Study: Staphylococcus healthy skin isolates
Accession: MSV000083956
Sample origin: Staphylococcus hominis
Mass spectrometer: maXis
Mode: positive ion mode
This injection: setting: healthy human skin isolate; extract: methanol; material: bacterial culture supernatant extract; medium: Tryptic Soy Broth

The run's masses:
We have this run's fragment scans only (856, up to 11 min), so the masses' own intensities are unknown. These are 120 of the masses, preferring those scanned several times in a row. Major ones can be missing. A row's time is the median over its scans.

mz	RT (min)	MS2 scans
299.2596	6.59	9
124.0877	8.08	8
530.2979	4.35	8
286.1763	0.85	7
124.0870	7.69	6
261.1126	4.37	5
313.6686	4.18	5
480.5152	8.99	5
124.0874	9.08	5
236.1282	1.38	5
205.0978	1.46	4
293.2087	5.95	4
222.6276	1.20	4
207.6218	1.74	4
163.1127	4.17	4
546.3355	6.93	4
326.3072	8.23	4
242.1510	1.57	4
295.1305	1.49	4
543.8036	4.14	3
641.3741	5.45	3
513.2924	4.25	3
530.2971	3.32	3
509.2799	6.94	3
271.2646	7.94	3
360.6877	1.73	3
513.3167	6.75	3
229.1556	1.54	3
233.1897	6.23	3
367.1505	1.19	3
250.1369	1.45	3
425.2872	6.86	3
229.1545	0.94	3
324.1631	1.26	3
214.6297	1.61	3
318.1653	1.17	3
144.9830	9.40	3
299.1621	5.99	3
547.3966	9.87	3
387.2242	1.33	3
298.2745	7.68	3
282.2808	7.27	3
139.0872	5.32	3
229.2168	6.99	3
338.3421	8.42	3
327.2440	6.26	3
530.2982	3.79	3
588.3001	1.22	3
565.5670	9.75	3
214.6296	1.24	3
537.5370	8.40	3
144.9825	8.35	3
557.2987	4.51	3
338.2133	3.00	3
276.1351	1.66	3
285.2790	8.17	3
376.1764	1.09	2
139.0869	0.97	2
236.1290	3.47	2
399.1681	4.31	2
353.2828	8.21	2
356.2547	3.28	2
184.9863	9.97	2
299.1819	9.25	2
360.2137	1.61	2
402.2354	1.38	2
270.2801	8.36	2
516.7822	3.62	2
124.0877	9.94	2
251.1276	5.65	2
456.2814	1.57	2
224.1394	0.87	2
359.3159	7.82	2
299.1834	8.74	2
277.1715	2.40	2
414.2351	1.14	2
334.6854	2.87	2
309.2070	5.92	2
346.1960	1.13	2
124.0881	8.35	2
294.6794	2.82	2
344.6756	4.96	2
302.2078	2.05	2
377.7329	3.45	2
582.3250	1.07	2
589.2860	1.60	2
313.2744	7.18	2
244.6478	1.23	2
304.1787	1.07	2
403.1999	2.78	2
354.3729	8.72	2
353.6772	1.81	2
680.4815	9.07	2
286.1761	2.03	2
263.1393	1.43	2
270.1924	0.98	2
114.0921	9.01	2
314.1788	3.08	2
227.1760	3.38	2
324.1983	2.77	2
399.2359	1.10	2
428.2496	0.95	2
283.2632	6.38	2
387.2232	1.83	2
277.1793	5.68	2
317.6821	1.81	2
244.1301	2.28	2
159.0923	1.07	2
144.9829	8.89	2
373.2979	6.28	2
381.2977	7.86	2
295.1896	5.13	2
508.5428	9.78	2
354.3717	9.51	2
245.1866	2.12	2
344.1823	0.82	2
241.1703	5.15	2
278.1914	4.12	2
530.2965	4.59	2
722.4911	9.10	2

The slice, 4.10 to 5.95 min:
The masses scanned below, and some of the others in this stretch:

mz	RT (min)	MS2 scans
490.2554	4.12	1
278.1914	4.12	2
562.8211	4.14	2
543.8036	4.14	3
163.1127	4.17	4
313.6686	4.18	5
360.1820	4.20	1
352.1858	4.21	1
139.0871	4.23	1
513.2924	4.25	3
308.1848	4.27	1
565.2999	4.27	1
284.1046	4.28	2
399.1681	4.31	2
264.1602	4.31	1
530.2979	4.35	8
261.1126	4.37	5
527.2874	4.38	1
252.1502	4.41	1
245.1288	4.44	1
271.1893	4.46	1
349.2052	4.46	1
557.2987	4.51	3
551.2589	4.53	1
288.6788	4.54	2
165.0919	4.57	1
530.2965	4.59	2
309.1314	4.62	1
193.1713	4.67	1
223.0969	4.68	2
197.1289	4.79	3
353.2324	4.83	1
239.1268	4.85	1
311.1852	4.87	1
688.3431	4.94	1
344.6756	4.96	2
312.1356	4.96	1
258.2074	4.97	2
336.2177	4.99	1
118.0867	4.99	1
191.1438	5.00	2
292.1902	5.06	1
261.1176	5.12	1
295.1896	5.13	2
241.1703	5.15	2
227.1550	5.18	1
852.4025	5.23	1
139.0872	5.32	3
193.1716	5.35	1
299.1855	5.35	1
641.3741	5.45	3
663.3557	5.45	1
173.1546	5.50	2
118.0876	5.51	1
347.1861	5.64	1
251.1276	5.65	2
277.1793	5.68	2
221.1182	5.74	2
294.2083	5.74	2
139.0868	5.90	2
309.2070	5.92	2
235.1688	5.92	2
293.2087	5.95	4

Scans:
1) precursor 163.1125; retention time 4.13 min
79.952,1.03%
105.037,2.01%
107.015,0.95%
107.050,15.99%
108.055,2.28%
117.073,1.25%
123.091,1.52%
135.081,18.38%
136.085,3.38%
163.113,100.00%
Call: Ion C11H15O+, likely [M+H]+ of C11H14O; structure open. This scan alone may not settle the call.
Peaks:
- 107.050 C7H7O+ (C4H8 lost)
- 135.081 C9H11O+ (C2H4 lost)
- 163.113 C11H15O+ precursor

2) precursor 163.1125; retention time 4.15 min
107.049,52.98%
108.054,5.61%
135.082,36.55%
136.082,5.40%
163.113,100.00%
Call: Ion C11H15O+, likely [M+H]+ of C11H14O; structure open.
Peaks:
- 107.049 C7H7O+ (C4H8 lost)
- 135.082 C9H11O+ (C2H4 lost)
- 163.113 C11H15O+ precursor

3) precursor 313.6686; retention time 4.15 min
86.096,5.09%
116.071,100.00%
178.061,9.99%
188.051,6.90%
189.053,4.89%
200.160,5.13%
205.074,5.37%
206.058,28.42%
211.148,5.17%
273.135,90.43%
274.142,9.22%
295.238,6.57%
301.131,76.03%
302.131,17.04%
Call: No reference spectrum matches. No formula scored well. Fragments with one fitting formula: 86.096 C5H12N+.

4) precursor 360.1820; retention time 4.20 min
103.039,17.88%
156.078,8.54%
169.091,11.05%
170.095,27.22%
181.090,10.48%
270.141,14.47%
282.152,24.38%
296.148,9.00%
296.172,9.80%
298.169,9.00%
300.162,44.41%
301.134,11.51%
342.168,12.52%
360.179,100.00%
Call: Ion formula probably C20H26NO5+. This scan alone may not settle the call.
Peaks:
- 103.039 C4H7O3+
- 170.095 C12H12N+ (C8H14O5 lost)
- 296.148 C15H22NO5+ (C5H4 lost)
- 300.162 C18H22NO3+ (C2H4O2 lost)
- 342.168 C20H24NO4+ (H2O lost)
- 360.179 C20H26NO5+ precursor

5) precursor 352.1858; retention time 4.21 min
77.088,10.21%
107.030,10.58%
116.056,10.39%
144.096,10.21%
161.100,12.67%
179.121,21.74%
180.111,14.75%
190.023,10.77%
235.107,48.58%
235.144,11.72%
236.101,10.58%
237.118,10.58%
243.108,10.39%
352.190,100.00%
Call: Ion formula C20H27NNaO3+; adduct and structure open. This ion alone may not settle the call.

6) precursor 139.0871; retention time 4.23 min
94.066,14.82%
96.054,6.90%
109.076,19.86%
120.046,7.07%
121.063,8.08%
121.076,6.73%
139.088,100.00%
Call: Ion C7H11N2O+, likely [M+H]+ of C7H10N2O; structure open. This scan alone may not settle the call.
Possible structures for C7H10N2O [M+H]+ (probability):
- 0.09 (5-ethenyl-1-methylimidazol-2-yl)methanol, C=Cc1cnc(CO)n1C
- 0.06 (3,5-dimethylpyridazin-4-yl)methanol, Cc1cnnc(C)c1CO
- 0.04 (4-amino-5-methyl-3-pyridinyl)methanol, Cc1cncc(CO)c1N
- 0.81 none of these
Peaks:
- 94.066 C6H8N+ (CH3NO lost)
- 109.076 C6H9N2+ (CH2O lost)
- 121.076 C7H9N2+ (H2O lost)
- 139.088 C7H11N2O+ precursor

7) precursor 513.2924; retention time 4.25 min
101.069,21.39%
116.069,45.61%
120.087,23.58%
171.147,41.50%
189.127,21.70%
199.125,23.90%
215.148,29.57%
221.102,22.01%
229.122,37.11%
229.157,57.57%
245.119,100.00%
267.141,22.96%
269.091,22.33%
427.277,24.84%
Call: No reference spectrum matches. No formula scored well. Fragments with one fitting formula: 116.069 C5H10NO2+, 101.069 C4H9N2O+.

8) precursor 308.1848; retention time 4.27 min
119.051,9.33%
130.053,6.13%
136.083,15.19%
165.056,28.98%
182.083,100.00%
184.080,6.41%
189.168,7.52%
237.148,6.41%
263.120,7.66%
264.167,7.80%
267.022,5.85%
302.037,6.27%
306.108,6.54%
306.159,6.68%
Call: Ion formula probably C17H26NO4+. Much of the strong signal is not assigned to this ion.

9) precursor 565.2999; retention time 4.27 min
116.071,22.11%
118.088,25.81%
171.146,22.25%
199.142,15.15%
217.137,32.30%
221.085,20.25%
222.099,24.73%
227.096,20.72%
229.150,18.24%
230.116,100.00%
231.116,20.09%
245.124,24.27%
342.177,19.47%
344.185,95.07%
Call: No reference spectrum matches. No formula scored well. Fragments with one fitting formula: 118.088 C5H12NO2+, 116.071 C5H10NO2+.

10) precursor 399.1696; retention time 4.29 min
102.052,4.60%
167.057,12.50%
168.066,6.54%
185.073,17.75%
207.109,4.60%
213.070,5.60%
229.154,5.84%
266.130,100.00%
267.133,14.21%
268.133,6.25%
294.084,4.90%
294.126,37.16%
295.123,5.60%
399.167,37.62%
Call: Ion C20H23N4O5+, likely [M+H]+ of C20H22N4O5; structure open. This scan alone may not settle the call.
Possible structures for C20H22N4O5 [M+H]+ (probability):
- 0.16 CC(C)C(NC(=O)c1cc2c(cn1)[nH]c1ccccc12)C(=O)NC(CO)C(=O)O (in silico)
- 0.84 none of these
Peaks:
- 168.066 C8H10NO3+
- 207.109 C6H15N4O4+ (C14H8O lost)
- 213.070 C17H9+
- 266.130 C16H16N3O+ (C4H7NO4 lost)
- 268.133 C17H18NO2+ (C3H5N3O3 lost)
- 294.084 C16H12N3O3+ (C4H11NO2 lost)
- 294.126 C17H16N3O2+ (C3H7NO3 lost)
- 399.167 C20H23N4O5+ precursor

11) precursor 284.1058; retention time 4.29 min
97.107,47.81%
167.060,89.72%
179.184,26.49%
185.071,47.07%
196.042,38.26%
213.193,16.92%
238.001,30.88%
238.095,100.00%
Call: Ion C15H14N3O3+, likely [M+H]+ of C15H13N3O3; structure open. This scan alone may not settle the call.
Possible structures for C15H13N3O3 [M+H]+ (probability):
- 0.19 2-(9H-pyrido[3,4-b]indole-3-carbonylamino)propanoic acid, CC(NC(=O)c1cc2c(cn1)[nH]c1ccccc12)C(=O)O
- 0.81 none of these
Peaks:
- 167.060 C11H7N2+ (C4H7NO3 lost)
- 185.071 C11H9N2O+ (C4H5NO2 lost)
- 238.095 C14H12N3O+ (CH2O2 lost)

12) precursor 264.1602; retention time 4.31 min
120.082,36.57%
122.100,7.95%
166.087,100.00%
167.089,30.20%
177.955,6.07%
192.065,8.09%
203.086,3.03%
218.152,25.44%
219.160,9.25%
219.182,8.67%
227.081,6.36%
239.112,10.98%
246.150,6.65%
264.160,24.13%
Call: [M+H]+ of C15H21NO3; best candidate, uncertain: Phe-C6:0, CCCCCC(=O)NC(Cc1ccccc1)C(=O)O. Likely class: Carboxylic acids and derivatives.
Possible structures for C15H21NO3 [M+H]+ (probability):
- 0.62 Phe-C6:0, CCCCCC(=O)NC(Cc1ccccc1)C(=O)O
- 0.07 2-(4-methylpentanoylamino)-3-phenylpropanoic acid, CC(C)CCC(=O)NC(Cc1ccccc1)C(=O)O
- 0.31 none of these
Peaks:
- 120.082 C8H10N+ (C7H12O3 lost)
- 166.087 C9H12NO2+ (C6H10O lost)
- 192.065 C10H10NO3+ (C5H12 lost)
- 218.152 C14H20NO+ (CH2O2 lost)
- 246.150 C15H20NO2+ (H2O lost)
- 264.160 C15H22NO3+ precursor

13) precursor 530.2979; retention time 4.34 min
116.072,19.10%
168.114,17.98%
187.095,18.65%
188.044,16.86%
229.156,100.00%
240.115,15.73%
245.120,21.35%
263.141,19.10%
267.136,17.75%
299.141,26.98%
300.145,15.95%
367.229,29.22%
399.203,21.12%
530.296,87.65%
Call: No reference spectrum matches. No formula scored well. Fragments with one fitting formula: 116.072 C5H10NO2+.

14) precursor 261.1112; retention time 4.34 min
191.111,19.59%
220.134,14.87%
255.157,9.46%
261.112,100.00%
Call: Ion formula probably C15H17O4+. This scan alone may not settle the call.

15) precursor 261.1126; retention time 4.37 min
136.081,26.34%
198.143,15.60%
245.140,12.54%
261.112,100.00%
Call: Ion formula probably C15H17O4+. This scan alone may not settle the call.

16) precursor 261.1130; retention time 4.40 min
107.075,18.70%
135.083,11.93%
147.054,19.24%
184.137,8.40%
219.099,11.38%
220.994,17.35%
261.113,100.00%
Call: Ion formula probably C15H17O4+. This scan alone may not settle the call.

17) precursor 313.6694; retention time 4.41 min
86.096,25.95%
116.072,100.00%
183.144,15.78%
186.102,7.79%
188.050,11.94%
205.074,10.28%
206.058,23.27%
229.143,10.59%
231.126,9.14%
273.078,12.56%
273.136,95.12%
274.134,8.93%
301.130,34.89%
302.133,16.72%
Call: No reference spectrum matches. No formula scored well. Fragments with one fitting formula: 86.096 C5H12N+.

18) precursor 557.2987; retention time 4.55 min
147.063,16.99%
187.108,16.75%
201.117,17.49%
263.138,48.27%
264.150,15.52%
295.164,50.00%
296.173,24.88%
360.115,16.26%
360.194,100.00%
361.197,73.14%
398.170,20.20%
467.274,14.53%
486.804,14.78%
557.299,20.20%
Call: Ion formula probably C29H41N4O7+. This scan alone may not settle the call.
Peaks:
- 187.108 C8H15N2O3+
- 263.138 C14H19N2O3+
- 264.150 C17H18N3+
- 360.115 C17H18N3O6+ (C12H23NO lost)
- 398.170 C21H24N3O5+ (C8H17NO2 lost)
- 557.299 C29H41N4O7+ precursor

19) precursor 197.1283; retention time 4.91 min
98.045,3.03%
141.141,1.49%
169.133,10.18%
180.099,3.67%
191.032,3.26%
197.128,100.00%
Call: Ion C10H17N2O2+, likely [M+H]+ of C10H16N2O2; structure open.

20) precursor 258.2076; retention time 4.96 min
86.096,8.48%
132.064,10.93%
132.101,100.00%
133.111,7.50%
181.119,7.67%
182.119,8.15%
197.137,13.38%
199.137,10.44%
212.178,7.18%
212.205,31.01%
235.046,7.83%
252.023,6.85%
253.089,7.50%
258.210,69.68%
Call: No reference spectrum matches. No formula scored well. Fragments with one fitting formula: 132.064 C5H10NO3+, 86.096 C5H12N+.

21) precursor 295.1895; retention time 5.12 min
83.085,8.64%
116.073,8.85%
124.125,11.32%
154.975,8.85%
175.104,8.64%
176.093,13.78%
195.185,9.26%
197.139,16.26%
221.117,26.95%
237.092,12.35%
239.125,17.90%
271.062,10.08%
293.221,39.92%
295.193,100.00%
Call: Ion formula C17H27O4+; adduct and structure open. This scan alone may not settle the call.

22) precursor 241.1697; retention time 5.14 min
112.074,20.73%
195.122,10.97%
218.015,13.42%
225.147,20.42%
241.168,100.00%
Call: Ion formula probably C16H21N2+.

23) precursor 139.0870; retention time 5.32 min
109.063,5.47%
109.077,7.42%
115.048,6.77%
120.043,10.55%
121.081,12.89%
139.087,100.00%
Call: Ion formula probably C7H11N2O+. This scan alone may not settle the call.

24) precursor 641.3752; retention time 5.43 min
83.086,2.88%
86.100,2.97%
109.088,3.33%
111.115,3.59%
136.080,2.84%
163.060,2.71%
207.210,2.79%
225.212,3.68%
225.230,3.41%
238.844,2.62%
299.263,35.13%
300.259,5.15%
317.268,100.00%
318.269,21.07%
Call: Ion C30H57O14+, likely [M+H]+ of C30H56O14; structure open. Likely class: Glycerolipids.
Peaks:
- 317.268 C18H37O4+

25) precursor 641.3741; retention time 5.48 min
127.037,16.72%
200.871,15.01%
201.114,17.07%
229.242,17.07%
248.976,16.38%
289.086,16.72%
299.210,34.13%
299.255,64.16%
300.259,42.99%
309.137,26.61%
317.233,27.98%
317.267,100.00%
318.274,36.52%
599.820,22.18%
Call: Ion C30H57O14+, likely [M+H]+ of C30H56O14; structure open. Likely class: Glycerolipids. This scan alone may not settle the call.
Peaks:
- 201.114 C10H17O4+
- 289.086 C19H13O3+
- 299.255 C18H35O3+
- 317.233 C17H33O5+
- 317.267 C18H37O4+

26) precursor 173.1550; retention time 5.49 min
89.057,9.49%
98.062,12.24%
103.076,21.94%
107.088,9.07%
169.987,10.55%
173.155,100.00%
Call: Ion formula probably C10H21O2+. This scan alone may not settle the call.

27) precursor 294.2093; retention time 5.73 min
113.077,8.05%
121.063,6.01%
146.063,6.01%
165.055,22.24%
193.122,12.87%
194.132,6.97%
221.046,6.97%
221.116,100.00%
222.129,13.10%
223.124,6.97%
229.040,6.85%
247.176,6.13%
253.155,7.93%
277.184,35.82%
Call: Ion formula C17H28NO3+; adduct and structure open. This scan alone may not settle the call.
Peaks:
- 121.063 C8H9O+ (C9H19NO2 lost)
- 165.055 C9H9O3+ (C8H19N lost)
- 193.122 C12H17O2+ (C5H11NO lost)
- 221.116 C13H17O3+ (C4H11N lost)

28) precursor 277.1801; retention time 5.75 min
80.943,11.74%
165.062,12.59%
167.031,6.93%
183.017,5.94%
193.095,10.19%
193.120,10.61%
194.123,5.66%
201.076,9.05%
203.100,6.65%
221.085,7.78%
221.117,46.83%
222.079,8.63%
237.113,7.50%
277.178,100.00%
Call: Ion formula probably C17H25O3+. This scan alone may not settle the call.

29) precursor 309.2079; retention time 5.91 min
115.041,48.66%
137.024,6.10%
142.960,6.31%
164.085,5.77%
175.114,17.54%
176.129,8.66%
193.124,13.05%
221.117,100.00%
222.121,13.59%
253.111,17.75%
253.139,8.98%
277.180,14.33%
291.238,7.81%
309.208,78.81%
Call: Ion formula probably C18H29O4+. This scan alone may not settle the call.
Peaks:
- 137.024 C7H5O3+ (C11H24O lost)
- 193.124 C12H17O2+ (C6H12O2 lost)
- 221.117 C13H17O3+ (C5H12O lost)
- 277.180 C17H25O3+ (CH4O lost)
- 309.208 C18H29O4+ precursor

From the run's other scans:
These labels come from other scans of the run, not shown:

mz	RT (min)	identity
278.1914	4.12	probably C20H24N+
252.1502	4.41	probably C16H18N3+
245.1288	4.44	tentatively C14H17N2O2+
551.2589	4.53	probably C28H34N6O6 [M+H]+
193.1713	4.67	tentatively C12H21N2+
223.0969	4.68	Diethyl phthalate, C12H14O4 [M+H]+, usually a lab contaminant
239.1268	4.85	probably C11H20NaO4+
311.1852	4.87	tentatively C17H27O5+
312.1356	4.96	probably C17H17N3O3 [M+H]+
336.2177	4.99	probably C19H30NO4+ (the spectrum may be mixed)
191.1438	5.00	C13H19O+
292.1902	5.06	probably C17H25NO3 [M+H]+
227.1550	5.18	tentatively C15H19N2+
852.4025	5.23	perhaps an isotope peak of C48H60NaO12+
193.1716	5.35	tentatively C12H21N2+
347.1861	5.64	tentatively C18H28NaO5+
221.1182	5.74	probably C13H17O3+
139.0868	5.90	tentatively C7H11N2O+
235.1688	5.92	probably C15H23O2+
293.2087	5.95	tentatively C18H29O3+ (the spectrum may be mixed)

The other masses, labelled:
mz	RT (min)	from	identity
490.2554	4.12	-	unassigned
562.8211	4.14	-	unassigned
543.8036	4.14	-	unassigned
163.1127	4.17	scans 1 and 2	probably C11H14O [M+H]+
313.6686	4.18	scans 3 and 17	unassigned
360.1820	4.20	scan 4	tentatively C20H26NO5+
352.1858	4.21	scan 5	probably C20H27NNaO3+
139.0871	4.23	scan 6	probably C7H10N2O [M+H]+
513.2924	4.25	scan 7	unassigned
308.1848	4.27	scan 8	tentatively C17H26NO4+ (the spectrum may be mixed)
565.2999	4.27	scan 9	unassigned
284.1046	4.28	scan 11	probably C15H13N3O3 [M+H]+
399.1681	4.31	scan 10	probably C20H22N4O5 [M+H]+
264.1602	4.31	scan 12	tentatively Phe-C6:0, C15H21NO3 [M+H]+
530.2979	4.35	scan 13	unassigned
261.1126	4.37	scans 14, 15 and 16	tentatively C15H17O4+
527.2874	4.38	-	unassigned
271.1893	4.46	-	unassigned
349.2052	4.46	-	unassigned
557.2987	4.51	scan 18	tentatively C29H41N4O7+
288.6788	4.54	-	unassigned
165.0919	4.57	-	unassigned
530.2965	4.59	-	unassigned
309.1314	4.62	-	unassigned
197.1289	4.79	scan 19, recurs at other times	probably C10H16N2O2 [M+H]+ (perhaps background, or a peak's tail)
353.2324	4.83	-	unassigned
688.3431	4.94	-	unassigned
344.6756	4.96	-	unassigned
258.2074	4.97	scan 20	unassigned
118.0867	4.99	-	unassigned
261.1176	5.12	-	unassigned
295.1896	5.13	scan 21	probably C17H27O4+
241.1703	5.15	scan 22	tentatively C16H21N2+
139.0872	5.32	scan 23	tentatively C7H11N2O+
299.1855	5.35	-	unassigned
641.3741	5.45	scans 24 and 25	probably C30H56O14 [M+H]+
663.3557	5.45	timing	probably [M+Na]+ of the molecule that gives 641.3741 (C30H56O14)
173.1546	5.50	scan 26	tentatively C10H21O2+
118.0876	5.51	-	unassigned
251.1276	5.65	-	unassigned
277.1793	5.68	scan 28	tentatively C17H25O3+
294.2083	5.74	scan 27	probably C17H28NO3+
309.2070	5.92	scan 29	tentatively C18H29O4+

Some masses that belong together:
- At 5.45 min, 2 masses probably come from one molecule, C30H56O14: 641.3741 [M+H]+ and 663.3557 [M+Na]+.